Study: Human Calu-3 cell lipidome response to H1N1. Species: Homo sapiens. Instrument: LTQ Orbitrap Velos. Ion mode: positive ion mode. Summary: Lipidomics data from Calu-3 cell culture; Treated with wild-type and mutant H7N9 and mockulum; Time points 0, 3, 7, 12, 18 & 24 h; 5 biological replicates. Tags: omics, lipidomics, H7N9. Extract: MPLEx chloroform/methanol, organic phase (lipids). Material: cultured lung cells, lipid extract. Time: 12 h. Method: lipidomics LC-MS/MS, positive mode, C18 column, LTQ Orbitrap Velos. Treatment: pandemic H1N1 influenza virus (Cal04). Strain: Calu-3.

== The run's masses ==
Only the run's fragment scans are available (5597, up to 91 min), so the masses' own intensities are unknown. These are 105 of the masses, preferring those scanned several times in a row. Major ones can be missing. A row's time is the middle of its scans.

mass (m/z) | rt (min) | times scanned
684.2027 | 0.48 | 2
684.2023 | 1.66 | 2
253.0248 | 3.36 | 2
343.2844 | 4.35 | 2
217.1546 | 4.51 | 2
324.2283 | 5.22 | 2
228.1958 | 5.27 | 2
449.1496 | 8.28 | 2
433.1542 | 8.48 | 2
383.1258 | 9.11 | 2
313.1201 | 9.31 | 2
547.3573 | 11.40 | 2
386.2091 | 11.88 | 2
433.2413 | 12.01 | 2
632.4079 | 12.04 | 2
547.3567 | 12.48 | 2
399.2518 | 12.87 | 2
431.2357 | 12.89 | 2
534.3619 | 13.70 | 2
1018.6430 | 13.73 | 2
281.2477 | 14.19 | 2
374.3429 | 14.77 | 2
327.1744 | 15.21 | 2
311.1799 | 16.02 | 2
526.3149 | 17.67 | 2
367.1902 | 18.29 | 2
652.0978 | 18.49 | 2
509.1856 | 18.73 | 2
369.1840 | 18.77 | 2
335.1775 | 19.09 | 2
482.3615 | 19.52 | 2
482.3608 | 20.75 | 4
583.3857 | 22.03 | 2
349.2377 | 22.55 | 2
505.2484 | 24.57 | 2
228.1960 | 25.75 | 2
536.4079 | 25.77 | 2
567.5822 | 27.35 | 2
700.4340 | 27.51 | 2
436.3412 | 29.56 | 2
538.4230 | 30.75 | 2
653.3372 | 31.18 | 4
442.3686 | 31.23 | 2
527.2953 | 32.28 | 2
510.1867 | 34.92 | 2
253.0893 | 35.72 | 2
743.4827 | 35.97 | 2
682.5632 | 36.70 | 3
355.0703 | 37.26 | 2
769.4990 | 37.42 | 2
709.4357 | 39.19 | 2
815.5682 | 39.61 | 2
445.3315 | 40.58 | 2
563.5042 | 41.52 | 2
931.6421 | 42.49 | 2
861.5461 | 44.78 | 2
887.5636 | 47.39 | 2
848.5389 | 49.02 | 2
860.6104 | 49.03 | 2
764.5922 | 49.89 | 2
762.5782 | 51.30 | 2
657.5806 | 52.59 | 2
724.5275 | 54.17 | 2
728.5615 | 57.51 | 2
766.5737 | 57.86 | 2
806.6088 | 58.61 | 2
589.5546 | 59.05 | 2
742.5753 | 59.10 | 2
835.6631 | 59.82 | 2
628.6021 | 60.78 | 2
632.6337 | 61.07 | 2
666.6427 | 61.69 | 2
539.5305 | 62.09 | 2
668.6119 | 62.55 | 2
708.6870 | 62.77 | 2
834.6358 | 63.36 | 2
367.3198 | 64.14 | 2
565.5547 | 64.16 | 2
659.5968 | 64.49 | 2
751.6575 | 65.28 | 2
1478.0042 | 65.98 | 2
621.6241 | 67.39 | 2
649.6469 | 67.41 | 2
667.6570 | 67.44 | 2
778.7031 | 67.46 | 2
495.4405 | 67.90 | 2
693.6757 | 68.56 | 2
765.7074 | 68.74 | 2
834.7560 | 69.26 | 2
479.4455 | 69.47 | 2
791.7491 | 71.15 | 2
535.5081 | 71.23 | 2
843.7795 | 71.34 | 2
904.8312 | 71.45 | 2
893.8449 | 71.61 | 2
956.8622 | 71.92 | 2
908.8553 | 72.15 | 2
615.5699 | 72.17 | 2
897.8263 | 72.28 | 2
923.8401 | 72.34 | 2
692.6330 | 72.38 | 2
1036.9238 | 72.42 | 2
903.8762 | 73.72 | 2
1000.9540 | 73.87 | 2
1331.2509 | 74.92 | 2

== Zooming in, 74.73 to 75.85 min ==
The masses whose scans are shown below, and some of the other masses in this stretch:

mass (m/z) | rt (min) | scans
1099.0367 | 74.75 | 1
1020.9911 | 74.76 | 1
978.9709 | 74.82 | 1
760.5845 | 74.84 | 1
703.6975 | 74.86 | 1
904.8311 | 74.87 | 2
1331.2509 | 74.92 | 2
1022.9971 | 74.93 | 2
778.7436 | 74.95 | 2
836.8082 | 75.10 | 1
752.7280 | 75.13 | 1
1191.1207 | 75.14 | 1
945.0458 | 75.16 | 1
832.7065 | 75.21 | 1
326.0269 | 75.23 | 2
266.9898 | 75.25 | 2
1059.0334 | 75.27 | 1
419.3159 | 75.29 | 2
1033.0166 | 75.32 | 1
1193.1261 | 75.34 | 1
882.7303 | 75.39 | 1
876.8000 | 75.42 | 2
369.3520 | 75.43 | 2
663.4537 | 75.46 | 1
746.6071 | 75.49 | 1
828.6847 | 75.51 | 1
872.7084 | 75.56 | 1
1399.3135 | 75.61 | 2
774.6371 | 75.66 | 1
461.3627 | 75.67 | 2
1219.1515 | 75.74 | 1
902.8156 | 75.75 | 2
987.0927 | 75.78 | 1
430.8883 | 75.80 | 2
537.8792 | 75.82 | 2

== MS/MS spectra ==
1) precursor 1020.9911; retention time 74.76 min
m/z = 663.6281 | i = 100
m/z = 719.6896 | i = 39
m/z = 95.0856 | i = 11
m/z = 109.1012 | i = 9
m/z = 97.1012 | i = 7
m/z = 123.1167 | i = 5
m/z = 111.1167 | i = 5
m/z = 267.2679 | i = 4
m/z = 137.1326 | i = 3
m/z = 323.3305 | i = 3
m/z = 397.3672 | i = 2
triacylglycerol; TG 62:0; C65H126O6; [M+NH4]+.
Peak formulas, by exact mass:
  719.6896 C47H91O4+
  663.6281 C43H83O4+
  267.2679 C18H35O+
  123.1167 C9H15+
  111.1167 C8H15+
  109.1012 C8H13+
  97.1012 C7H13+
  95.0856 C7H11+

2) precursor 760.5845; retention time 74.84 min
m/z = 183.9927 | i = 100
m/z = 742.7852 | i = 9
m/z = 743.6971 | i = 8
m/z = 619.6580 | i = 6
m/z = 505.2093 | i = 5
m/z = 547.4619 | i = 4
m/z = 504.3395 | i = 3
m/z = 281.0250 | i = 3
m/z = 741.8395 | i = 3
Ion formula C42H83NO8P+; adduct and structure open. Estimated probability 0.93.
Peak formulas, by exact mass:
  183.9927 C7H5O4P+•

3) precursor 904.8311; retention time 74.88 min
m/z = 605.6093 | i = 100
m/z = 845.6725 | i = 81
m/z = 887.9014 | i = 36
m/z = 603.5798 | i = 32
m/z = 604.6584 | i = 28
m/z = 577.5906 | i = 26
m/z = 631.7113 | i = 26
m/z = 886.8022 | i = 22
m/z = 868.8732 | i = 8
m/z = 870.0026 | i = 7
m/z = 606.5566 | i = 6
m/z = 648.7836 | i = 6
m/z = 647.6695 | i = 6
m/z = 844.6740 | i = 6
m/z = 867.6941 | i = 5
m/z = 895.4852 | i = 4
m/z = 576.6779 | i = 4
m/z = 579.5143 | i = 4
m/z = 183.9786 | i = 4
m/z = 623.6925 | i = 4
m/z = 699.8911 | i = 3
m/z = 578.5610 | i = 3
Tentative composition C57H110NO6+.

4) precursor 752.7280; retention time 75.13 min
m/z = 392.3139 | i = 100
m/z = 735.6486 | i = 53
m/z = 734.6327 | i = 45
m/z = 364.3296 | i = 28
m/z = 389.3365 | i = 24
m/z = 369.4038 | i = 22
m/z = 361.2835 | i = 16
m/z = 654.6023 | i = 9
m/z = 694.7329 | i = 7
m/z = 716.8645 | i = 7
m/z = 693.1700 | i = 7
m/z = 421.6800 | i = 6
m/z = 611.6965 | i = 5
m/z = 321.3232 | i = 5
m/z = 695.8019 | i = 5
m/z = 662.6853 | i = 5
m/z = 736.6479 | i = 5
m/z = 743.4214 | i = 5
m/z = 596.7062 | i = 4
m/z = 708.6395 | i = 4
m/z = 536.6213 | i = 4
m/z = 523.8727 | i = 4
Tentative composition C51H94NO2+. Much of the strong signal is not assigned to this ion.

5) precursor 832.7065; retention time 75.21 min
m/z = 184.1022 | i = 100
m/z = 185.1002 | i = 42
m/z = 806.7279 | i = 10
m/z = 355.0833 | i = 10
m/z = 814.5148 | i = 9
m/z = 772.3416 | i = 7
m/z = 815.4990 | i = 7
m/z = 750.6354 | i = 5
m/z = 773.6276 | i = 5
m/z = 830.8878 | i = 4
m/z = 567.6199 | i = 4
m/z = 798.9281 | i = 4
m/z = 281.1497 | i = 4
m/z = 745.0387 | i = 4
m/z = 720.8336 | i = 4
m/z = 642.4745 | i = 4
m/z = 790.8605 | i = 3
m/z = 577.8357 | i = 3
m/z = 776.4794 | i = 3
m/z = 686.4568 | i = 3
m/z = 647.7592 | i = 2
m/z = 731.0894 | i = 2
Tentative composition C48H97NO7P+. What was isolated is the M+2 isotope of that ion.

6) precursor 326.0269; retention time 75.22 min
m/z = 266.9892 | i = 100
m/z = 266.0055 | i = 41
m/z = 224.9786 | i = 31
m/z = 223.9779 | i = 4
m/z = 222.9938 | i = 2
Likely inorganic or metal-containing ion. This scan alone may not settle the call. Estimated probability 0.78.

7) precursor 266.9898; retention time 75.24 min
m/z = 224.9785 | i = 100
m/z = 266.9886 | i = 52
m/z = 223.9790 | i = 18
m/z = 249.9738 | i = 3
Likely inorganic or metal-containing ion. Estimated probability 0.80.

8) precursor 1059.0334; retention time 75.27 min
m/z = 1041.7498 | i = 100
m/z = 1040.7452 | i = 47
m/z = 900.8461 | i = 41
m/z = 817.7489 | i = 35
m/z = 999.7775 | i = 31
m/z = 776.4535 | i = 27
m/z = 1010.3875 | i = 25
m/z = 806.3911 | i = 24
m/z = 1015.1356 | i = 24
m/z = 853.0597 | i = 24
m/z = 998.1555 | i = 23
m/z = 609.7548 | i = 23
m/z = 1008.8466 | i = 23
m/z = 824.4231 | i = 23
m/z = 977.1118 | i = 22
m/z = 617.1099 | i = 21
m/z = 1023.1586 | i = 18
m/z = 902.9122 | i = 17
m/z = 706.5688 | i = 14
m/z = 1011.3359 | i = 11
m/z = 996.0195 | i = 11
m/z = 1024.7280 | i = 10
Tentative composition C69H134NO5+. What was isolated is the M+2 isotope of that ion.

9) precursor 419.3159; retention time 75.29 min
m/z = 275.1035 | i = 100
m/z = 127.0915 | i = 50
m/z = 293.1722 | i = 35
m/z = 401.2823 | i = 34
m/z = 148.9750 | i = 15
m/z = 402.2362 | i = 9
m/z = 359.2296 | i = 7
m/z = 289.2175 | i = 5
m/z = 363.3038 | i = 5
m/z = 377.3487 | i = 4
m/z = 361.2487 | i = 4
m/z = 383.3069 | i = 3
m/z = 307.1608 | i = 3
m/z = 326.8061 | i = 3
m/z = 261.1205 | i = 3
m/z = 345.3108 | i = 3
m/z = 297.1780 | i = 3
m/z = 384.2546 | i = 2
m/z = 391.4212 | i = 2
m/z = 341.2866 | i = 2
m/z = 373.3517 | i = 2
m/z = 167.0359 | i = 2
Tentative composition C26H43O4+. This scan alone may not settle the call. Much of the strong signal is not assigned to this ion.

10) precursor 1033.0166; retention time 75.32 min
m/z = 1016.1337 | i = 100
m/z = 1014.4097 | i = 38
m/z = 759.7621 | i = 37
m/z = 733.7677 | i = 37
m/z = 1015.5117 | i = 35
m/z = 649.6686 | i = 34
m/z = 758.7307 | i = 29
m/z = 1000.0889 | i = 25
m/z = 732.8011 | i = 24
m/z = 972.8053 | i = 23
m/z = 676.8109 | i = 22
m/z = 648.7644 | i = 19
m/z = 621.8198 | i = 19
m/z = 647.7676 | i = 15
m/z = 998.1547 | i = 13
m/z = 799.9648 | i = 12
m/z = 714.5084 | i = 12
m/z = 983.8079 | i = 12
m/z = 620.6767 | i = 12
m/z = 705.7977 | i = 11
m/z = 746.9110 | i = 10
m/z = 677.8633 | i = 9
Tentative composition C67H132NO5+. What was isolated is the M+2 isotope of that ion.

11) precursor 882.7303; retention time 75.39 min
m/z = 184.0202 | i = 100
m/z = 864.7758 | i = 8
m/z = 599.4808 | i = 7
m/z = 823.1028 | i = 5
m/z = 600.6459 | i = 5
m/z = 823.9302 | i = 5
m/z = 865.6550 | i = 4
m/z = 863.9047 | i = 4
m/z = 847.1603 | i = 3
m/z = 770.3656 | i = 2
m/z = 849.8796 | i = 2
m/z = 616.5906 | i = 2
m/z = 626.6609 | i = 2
Tentative composition C52H101NO7P+.

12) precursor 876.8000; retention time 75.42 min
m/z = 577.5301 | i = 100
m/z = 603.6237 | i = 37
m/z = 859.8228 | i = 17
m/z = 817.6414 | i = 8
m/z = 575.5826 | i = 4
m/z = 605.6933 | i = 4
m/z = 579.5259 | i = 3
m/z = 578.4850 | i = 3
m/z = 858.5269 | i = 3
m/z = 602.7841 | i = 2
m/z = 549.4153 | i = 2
Tentative composition C55H106NO6+. This scan alone may not settle the call.

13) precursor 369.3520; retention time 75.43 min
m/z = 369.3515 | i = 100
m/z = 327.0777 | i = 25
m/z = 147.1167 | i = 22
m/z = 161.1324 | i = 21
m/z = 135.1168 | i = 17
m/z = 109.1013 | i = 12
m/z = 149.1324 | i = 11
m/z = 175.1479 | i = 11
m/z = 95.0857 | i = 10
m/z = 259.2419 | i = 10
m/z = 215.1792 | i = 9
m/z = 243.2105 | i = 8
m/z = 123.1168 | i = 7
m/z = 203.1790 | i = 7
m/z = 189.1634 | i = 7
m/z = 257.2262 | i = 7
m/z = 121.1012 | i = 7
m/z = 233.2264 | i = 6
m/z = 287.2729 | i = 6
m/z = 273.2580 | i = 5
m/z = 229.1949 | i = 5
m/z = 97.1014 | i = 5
Ion formula C27H45+; adduct and structure open. Estimated probability 1.00.
Peak formulas, by exact mass:
  369.3515 precursor
  287.2729 C21H35+ loss of C6H10
  273.2580 C20H33+ loss of C7H12
  259.2419 C19H31+
  257.2262 C19H29+
  243.2105 C18H27+
  233.2264 C17H29+
  229.1949 C17H25+
  215.1792 C16H23+
  203.1790 C15H23+
  189.1634 C14H21+
  175.1479 C13H19+
  161.1324 C12H17+
  149.1324 C11H17+
  147.1167 C11H15+
  135.1168 C10H15+
  123.1168 C9H15+
  121.1012 C9H13+
  109.1013 C8H13+
  97.1014 C7H13+
  95.0857 C7H11+

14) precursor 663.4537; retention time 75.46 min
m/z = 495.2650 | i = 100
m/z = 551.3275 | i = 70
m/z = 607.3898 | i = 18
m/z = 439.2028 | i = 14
Likely Tris(2,4-di-tert-butylphenyl)phosphate, CC(C)(C)c1ccc(OP(=O)(Oc2ccc(C(C)(C)C)cc2C(C)(C)C)Oc2ccc(C(C)(C)C)cc2C(C)(C)C)c(C(C)(C)C)c1 (C42H63O4P, [M+H]+). Estimated probability 0.80. Class: Organic phosphoric acids and derivatives.
Possible structures for C42H63O4P [M+H]+ (probability):
  Tris(2,4-di-tert-butylphenyl)phosphate, CC(C)(C)c1ccc(OP(=O)(Oc2ccc(C(C)(C)C)cc2C(C)(C)C)Oc2ccc(C(C)(C)C)cc2C(C)(C)C)c(C(C)(C)C)c1: 80%
  tris(3,5-ditert-butylphenyl) phosphate, CC(C)(C)c1cc(OP(=O)(Oc2cc(C(C)(C)C)cc(C(C)(C)C)c2)Oc2cc(C(C)(C)C)cc(C(C)(C)C)c2)cc(C(C)(C)C)c1: 4%
  none of these: 16%
Peak formulas, by exact mass:
  607.3898 C38H56O4P+ loss of C4H8
  551.3275 C34H48O4P+
  495.2650 C30H40O4P+
  439.2028 C26H32O4P+

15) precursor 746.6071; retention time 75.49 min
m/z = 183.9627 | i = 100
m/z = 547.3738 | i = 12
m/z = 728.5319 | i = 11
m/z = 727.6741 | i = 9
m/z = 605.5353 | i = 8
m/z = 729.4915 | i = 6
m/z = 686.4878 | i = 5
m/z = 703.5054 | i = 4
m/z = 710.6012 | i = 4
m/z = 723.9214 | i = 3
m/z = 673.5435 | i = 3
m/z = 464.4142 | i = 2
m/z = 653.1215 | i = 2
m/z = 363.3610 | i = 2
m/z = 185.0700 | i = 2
Tentative composition C42H85NO7P+. This scan alone may not settle the call.

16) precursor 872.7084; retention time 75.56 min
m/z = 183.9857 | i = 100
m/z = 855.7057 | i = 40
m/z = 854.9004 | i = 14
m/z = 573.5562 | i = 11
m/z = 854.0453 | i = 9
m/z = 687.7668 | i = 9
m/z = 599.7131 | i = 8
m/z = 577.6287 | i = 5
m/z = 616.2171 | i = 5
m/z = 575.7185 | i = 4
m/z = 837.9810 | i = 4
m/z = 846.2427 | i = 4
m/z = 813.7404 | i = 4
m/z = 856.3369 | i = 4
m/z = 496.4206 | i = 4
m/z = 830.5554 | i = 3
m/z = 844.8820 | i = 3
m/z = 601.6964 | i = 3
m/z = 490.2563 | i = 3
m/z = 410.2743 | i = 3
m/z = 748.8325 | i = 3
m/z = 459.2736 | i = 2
Tentative composition C50H99NO8P+. This scan alone may not settle the call.

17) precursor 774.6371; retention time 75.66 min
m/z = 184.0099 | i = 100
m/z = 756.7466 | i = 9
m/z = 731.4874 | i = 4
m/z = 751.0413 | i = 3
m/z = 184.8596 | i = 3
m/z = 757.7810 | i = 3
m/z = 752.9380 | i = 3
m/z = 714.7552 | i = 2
Tentative composition C44H89NO7P+. This scan alone may not settle the call.

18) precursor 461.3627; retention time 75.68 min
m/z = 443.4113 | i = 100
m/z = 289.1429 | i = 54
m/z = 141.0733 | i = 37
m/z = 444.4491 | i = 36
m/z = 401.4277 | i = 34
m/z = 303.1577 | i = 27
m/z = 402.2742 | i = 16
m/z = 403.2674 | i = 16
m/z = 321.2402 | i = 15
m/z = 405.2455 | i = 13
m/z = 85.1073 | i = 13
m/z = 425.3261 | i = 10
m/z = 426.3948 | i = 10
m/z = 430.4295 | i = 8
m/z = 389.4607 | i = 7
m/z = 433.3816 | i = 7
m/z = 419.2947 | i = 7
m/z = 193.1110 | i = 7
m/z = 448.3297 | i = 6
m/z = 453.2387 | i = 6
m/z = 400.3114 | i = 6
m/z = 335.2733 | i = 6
Tentative composition C29H49O4+. This scan alone may not settle the call. Much of the strong signal is not assigned to this ion.

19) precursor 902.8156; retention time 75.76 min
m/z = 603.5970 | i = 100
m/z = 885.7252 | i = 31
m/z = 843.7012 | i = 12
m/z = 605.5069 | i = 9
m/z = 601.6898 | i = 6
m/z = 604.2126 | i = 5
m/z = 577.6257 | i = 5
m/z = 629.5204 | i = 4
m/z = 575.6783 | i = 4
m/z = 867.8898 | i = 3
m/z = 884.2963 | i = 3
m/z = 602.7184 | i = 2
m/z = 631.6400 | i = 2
Ion formula C57H108NO6+; adduct and structure open. Estimated probability 0.92. Class: Glycerolipids.
Peak formulas, by exact mass:
  577.6257 C40H81O+

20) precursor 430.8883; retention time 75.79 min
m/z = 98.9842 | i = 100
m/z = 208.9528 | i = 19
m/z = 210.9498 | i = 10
Likely inorganic or metal-containing ion. Estimated probability 0.80.

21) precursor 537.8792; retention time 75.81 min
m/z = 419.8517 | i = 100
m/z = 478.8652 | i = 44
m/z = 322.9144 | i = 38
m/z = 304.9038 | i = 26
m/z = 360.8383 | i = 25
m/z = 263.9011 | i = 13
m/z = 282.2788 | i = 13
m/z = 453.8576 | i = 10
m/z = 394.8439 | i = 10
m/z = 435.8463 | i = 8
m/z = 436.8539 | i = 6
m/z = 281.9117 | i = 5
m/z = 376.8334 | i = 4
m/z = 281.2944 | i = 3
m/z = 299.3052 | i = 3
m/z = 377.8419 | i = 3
Likely inorganic or metal-containing ion. Estimated probability 0.80.

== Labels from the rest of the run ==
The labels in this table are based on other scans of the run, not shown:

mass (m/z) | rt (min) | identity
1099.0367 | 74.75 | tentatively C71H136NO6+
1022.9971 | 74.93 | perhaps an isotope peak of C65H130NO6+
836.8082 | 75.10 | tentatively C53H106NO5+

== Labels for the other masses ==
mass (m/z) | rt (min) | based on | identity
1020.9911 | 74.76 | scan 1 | TG 62:0, C65H126O6 [M+NH4]+
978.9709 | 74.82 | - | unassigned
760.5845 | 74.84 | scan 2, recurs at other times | C42H83NO8P+ (perhaps background, or a peak's tail)
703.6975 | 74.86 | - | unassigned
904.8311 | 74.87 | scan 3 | tentatively C57H110NO6+
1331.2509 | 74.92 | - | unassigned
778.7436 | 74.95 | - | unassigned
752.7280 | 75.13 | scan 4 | tentatively C51H94NO2+ (the spectrum may be mixed)
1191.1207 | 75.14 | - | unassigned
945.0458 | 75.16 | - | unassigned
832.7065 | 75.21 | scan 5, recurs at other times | perhaps an isotope peak of C48H97NO7P+ (perhaps background, or a peak's tail)
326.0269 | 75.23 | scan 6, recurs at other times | probably an inorganic or metal-containing ion (perhaps background, or a peak's tail)
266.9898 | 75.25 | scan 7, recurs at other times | probably an inorganic or metal-containing ion (perhaps background, or a peak's tail)
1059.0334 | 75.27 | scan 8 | perhaps an isotope peak of C69H134NO5+
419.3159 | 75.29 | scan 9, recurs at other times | tentatively C26H43O4+ (the spectrum may be mixed) (perhaps background, or a peak's tail)
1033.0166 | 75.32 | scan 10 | perhaps an isotope peak of C67H132NO5+
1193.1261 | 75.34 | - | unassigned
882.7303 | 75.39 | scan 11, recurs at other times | tentatively C52H101NO7P+ (perhaps background, or a peak's tail)
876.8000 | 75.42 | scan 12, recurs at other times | tentatively C55H106NO6+ (perhaps background, or a peak's tail)
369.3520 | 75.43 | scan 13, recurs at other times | C27H45+ (perhaps background, or a peak's tail)
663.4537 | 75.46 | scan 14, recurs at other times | likely Tris(2,4-di-tert-butylphenyl)phosphate, C42H63O4P [M+H]+, usually a lab contaminant (perhaps background, or a peak's tail)
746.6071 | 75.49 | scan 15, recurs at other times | tentatively C42H85NO7P+ (perhaps background, or a peak's tail)
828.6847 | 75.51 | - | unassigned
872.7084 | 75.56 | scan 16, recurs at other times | tentatively C50H99NO8P+ (perhaps background, or a peak's tail)
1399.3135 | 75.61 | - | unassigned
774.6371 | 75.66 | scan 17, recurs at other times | tentatively C44H89NO7P+ (perhaps background, or a peak's tail)
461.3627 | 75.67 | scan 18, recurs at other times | tentatively C29H49O4+ (the spectrum may be mixed) (perhaps background, or a peak's tail)
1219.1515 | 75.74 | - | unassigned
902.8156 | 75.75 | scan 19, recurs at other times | C57H108NO6+ (perhaps background, or a peak's tail)
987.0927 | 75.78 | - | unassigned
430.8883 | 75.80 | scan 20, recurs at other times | probably an inorganic or metal-containing ion (perhaps background, or a peak's tail)
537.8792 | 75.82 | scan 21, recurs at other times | probably an inorganic or metal-containing ion (perhaps background, or a peak's tail)